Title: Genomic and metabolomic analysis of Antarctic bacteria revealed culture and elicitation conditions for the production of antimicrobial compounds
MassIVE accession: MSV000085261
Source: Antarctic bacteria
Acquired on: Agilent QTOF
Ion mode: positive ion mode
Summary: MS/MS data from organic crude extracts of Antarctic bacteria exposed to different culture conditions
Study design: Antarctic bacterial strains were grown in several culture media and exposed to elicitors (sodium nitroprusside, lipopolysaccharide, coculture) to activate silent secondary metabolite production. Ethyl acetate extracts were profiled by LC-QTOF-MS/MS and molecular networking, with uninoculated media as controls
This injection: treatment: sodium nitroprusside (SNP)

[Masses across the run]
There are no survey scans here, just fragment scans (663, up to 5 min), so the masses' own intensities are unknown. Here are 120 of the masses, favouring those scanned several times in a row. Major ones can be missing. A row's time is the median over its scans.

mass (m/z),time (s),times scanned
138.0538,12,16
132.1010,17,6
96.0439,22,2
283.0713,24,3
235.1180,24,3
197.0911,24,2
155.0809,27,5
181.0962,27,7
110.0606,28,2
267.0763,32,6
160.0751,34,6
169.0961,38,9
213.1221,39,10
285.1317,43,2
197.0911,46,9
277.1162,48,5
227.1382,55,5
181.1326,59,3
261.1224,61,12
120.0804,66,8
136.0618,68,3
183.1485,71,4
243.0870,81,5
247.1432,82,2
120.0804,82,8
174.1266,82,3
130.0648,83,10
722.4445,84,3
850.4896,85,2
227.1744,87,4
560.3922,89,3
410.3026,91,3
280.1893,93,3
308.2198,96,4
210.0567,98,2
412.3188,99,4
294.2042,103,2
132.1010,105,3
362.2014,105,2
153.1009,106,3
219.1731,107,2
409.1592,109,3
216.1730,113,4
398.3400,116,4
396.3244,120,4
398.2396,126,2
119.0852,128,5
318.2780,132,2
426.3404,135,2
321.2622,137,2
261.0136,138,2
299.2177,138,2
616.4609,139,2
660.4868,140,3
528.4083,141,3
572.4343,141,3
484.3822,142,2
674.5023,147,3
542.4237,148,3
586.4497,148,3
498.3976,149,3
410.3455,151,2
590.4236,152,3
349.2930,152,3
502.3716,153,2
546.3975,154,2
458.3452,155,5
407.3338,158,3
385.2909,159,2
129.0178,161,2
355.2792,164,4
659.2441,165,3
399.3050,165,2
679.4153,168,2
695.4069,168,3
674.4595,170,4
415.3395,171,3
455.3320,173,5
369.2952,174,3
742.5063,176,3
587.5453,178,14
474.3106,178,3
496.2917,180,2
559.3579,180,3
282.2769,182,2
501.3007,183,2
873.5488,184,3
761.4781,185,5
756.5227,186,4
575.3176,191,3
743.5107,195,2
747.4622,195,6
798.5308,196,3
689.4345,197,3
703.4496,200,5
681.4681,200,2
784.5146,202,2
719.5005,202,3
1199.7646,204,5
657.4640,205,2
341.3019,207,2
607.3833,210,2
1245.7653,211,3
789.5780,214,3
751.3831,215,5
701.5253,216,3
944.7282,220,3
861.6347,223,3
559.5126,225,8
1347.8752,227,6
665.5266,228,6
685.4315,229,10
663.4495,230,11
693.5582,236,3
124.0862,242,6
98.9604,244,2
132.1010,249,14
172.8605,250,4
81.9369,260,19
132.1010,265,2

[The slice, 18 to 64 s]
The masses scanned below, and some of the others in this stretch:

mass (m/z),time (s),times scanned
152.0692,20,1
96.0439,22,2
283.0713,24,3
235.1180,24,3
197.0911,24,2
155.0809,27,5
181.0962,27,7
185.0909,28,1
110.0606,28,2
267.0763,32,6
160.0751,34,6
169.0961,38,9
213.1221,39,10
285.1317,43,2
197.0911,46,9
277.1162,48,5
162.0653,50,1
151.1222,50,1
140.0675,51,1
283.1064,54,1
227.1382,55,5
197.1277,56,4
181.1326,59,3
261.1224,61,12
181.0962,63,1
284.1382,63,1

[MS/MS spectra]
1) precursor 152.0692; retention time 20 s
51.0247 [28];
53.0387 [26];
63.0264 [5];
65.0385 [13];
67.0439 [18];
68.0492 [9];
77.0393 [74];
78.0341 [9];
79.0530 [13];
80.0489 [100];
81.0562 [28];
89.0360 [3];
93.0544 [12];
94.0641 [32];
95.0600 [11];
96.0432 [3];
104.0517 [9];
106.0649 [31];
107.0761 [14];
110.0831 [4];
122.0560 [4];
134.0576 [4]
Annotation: Ion formula C8H10NO2+; adduct and structure open.
Peak assignments:
53.0387 = C4H5+ (loss of C4H5NO2)
65.0385 = C5H5+ (loss of C3H5NO2)
77.0393 = C6H5+ (loss of C2H5NO2)
78.0341 = C5H4N+ (loss of C3H6O2)
79.0530 = C6H7+ (loss of C2H3NO2)
80.0489 = C5H6N+ (loss of C3H4O2)
94.0641 = C6H8N+ (loss of C2H2O2)
106.0649 = C7H8N+ (loss of CH2O2)

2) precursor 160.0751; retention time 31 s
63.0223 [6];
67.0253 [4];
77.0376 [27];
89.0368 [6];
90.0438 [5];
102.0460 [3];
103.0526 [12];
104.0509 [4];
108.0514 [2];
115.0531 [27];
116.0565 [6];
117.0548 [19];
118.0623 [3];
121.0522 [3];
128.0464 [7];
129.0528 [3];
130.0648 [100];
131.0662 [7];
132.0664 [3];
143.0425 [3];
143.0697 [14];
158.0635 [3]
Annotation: [M+H]+ of C10H9NO; best candidate, uncertain: quinolin-4-ylmethanol, OCc1ccnc2ccccc12. This scan alone may not settle the call.
Structure candidates for C10H9NO [M+H]+, most likely first:
quinolin-4-ylmethanol, OCc1ccnc2ccccc12 0.64
none of these 0.36
Peak assignments:
63.0223 = C5H3+ (loss of C5H7NO)
77.0376 = C6H5+ (loss of C4H5NO)
89.0368 = C7H5+ (loss of C3H5NO)
103.0526 = C8H7+ (loss of C2H3NO)
115.0531 = C9H7+ (loss of CH3NO)
130.0648 = C9H8N+ (loss of CH2O)

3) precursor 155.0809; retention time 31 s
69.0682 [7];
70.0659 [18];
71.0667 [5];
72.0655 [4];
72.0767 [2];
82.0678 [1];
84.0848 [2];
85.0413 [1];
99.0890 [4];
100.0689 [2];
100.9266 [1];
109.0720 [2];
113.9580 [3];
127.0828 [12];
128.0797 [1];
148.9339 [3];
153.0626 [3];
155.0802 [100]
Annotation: C7H11N2O2+; most likely C7H10N2O2 as [M+H]+. No structure assigned.

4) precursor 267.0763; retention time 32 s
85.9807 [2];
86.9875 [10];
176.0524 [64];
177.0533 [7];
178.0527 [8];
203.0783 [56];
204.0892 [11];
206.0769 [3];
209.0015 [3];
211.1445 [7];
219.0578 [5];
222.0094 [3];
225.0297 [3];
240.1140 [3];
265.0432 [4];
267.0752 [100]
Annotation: Best ion formula, uncertain: C10H16N2NaO3S+. This scan alone may not settle the call.
Structure candidates for C10H16N2O3S [M+Na]+, most likely first:
Cyclo(L-Pro-OMet), C[S+]([O-])CCC1NC(=O)C2CCCN2C1=O 0.26
none of these 0.74
Peak assignments:
86.9875 = CH4NaOS+
176.0524 = C10H10NS+
178.0527 = C6H12NO3S+ (loss of C4H4NNa)
203.0783 = C9H12N2NaO2+ (loss of CH4OS)
206.0769 = C9H13NNaO3+ (loss of CH3NS)
219.0578 = C9H12N2NaOS+ (loss of CH4O2)
225.0297 = C7H10N2NaO3S+ (loss of C3H6)
267.0752 = C10H16N2NaO3S+ precursor

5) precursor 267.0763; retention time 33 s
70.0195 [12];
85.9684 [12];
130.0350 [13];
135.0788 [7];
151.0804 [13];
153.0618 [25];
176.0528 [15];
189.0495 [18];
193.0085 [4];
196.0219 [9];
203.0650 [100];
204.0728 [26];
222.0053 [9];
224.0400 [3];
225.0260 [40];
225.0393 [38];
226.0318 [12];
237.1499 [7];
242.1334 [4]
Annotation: Best ion formula, uncertain: C10H16N2NaO3S+. This scan alone may not settle the call. Some main peaks are unassigned, so the spectrum may be mixed.

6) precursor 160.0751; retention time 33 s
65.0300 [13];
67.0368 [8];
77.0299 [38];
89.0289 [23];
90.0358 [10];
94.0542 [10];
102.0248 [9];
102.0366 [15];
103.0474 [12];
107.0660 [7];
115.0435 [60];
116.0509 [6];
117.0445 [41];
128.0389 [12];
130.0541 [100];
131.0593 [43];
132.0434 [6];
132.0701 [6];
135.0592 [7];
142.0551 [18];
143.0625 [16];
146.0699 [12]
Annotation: Ion formula C10H10NO+; adduct and structure open. This scan alone may not settle the call. Some main peaks are unassigned, so the spectrum may be mixed.

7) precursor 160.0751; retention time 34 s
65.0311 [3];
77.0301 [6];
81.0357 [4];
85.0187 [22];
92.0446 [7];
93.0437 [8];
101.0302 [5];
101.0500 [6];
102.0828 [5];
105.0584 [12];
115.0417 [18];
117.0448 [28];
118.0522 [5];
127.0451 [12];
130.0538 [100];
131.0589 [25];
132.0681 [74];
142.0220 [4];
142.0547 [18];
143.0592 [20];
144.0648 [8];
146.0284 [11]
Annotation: Ion formula C10H10NO+; adduct and structure open. This scan alone may not settle the call. Some main peaks are unassigned, so the spectrum may be mixed.

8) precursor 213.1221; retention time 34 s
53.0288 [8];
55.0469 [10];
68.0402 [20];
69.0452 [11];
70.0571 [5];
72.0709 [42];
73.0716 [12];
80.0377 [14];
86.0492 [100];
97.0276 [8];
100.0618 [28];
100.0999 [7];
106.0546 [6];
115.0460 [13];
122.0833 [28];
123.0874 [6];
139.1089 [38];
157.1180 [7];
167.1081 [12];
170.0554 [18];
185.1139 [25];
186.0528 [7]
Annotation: Best ion formula, uncertain: C10H17N2O3+. This scan alone may not settle the call.

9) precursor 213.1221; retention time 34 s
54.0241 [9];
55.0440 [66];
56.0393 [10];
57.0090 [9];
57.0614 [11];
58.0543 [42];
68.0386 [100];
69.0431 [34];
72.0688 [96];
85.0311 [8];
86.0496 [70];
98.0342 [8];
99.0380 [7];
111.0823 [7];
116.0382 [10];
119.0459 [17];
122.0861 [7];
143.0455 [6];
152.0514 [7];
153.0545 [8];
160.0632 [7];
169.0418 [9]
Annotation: Best ion formula, uncertain: C10H17N2O3+. This scan alone may not settle the call. Some main peaks are unassigned, so the spectrum may be mixed.

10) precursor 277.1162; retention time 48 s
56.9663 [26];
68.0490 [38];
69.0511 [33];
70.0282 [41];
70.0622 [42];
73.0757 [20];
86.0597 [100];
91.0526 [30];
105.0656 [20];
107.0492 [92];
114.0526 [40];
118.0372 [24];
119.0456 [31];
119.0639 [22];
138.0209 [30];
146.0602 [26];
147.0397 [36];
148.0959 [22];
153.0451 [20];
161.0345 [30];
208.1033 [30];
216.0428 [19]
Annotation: Best ion formula, uncertain: C14H17N2O4+. Likely class: Carboxylic acids and derivatives.
Structure candidates for C14H16N2O4 [M+H]+, most likely first:
cyclo(3-Hydroxy-Pro-Tyr), O=C1NC(Cc2ccc(O)cc2)C(=O)N2CC(O)CC12 0.46
none of these 0.54
Peak assignments:
68.0490 = C4H6N+
70.0282 = C3H4NO+
73.0757 = C3H9N2+
86.0597 = C4H8NO+
91.0526 = C7H7+
105.0656 = C3H9N2O2+
107.0492 = C7H7O+
119.0456 = C3H7N2O3+
146.0602 = C9H8NO+
147.0397 = C4H7N2O4+
161.0345 = C8H5N2O2+

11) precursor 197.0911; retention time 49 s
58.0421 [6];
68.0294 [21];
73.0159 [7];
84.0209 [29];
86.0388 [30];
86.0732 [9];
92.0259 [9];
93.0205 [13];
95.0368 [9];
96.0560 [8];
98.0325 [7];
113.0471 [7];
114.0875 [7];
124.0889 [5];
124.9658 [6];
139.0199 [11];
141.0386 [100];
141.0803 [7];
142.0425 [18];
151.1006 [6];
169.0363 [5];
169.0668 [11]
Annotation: Best ion formula, uncertain: C9H13N2O3+. This scan alone may not settle the call.

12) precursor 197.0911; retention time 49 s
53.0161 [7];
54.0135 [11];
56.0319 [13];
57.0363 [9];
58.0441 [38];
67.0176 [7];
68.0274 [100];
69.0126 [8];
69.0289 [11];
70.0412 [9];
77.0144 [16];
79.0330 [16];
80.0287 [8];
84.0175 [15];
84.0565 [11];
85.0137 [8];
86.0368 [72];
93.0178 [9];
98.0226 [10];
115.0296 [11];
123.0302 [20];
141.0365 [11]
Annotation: Best ion formula, uncertain: C9H13N2O3+. This scan alone may not settle the call. Some main peaks are unassigned, so the spectrum may be mixed.

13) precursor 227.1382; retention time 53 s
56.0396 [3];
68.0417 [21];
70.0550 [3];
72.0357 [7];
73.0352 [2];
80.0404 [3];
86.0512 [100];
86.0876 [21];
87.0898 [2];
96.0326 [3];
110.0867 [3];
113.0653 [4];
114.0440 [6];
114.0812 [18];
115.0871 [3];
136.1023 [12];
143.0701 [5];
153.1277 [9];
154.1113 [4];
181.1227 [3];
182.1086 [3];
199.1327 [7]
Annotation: Best ion formula, uncertain: C11H19N2O3+. This scan alone may not settle the call. Some main peaks are unassigned, so the spectrum may be mixed.

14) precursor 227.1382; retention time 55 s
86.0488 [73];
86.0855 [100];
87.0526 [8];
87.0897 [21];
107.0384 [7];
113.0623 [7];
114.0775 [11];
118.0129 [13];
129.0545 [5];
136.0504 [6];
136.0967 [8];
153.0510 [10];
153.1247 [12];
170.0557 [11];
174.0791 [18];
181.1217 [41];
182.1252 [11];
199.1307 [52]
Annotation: Best ion formula, uncertain: C11H19N2O3+. This scan alone may not settle the call.

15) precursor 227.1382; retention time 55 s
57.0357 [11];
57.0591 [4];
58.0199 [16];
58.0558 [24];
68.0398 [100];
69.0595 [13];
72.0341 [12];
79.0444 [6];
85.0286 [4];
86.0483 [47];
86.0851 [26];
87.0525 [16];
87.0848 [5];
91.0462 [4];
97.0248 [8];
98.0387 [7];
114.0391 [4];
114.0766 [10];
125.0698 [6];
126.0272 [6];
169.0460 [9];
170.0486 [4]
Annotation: Best ion formula, uncertain: C11H19N2O3+. This scan alone may not settle the call. Some main peaks are unassigned, so the spectrum may be mixed.

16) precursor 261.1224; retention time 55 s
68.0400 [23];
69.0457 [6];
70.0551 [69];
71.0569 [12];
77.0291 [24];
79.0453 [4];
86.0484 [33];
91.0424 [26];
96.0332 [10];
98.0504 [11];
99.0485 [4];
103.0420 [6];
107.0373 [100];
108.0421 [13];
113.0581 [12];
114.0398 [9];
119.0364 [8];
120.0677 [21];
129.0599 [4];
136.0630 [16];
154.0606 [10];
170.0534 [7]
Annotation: Tentatively cyclo(tyrosyl-prolyl), O=C1NC(Cc2ccc(O)cc2)C(=O)N2CCCC12 or a related isomer (C14H16N2O3, [M+H]+). This scan alone may not settle the call.
Peak assignments:
113.0581 = C6H9O2+

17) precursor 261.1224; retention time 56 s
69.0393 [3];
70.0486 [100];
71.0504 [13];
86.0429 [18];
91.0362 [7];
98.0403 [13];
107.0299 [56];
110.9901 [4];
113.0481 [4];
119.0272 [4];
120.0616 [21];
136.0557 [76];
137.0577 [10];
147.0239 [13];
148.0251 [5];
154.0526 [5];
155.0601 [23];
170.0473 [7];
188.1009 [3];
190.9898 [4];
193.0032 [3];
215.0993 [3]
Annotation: Ion formula C14H17N2O3+; adduct and structure open. This scan alone may not settle the call. Some main peaks are unassigned, so the spectrum may be mixed.

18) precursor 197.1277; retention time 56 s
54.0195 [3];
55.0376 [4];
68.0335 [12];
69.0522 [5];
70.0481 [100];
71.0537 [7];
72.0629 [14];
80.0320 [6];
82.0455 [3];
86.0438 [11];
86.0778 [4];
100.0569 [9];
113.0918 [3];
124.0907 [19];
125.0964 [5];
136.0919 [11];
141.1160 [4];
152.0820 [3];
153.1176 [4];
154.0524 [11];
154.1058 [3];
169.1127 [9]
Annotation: Ion formula C10H17N2O2+; adduct and structure open. This scan alone may not settle the call. Some main peaks are unassigned, so the spectrum may be mixed.

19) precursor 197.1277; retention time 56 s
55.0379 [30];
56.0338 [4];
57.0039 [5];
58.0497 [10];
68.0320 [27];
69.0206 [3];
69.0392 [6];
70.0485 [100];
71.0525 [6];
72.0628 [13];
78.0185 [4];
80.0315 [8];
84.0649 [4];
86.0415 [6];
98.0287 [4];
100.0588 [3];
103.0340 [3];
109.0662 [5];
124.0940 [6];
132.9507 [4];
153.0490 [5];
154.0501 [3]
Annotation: Ion formula C10H17N2O2+; adduct and structure open. This scan alone may not settle the call. Some main peaks are unassigned, so the spectrum may be mixed.

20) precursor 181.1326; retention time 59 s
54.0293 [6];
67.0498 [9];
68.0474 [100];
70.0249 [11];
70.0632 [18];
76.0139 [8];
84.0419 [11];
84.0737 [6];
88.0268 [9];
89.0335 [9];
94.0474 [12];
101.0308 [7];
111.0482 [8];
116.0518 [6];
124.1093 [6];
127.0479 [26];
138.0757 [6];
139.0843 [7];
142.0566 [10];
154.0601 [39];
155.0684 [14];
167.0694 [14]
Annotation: Ion formula C10H17N2O+; adduct and structure open. This scan alone may not settle the call. Some main peaks are unassigned, so the spectrum may be mixed.

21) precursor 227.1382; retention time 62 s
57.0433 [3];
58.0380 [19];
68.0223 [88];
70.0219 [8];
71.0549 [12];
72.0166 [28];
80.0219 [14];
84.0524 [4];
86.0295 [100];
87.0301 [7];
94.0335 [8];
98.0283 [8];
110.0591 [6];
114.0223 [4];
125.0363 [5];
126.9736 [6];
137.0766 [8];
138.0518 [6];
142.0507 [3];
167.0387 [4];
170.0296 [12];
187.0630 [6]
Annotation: Best ion formula, uncertain: C11H19N2O3+. This scan alone may not settle the call. Some main peaks are unassigned, so the spectrum may be mixed.

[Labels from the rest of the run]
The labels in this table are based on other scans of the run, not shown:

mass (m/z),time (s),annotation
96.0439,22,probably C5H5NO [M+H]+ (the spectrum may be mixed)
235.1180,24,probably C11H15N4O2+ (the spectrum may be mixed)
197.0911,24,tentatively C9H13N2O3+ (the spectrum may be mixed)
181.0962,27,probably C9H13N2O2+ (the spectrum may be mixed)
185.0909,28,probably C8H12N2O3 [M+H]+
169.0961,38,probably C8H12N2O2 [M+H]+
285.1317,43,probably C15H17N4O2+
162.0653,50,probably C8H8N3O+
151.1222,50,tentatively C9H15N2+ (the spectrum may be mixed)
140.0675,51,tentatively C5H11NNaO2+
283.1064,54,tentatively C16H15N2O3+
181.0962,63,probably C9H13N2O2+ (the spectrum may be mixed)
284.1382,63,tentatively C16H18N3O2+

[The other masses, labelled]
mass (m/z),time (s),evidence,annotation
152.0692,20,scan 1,C8H10NO2+
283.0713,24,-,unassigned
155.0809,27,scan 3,probably C7H10N2O2 [M+H]+
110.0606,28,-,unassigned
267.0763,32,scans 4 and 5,tentatively C10H16N2NaO3S+
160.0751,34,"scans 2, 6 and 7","tentatively quinolin-4-ylmethanol, C10H9NO [M+H]+"
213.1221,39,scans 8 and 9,tentatively C10H17N2O3+
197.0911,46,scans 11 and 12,tentatively C9H13N2O3+
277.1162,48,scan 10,tentatively C14H17N2O4+
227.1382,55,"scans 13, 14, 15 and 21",tentatively C11H19N2O3+ (the spectrum may be mixed)
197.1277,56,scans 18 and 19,probably C10H17N2O2+ (the spectrum may be mixed)
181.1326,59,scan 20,probably C10H17N2O+ (the spectrum may be mixed)
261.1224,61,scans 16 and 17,"tentatively cyclo(tyrosyl-prolyl) or an isomer, C14H16N2O3 [M+H]+"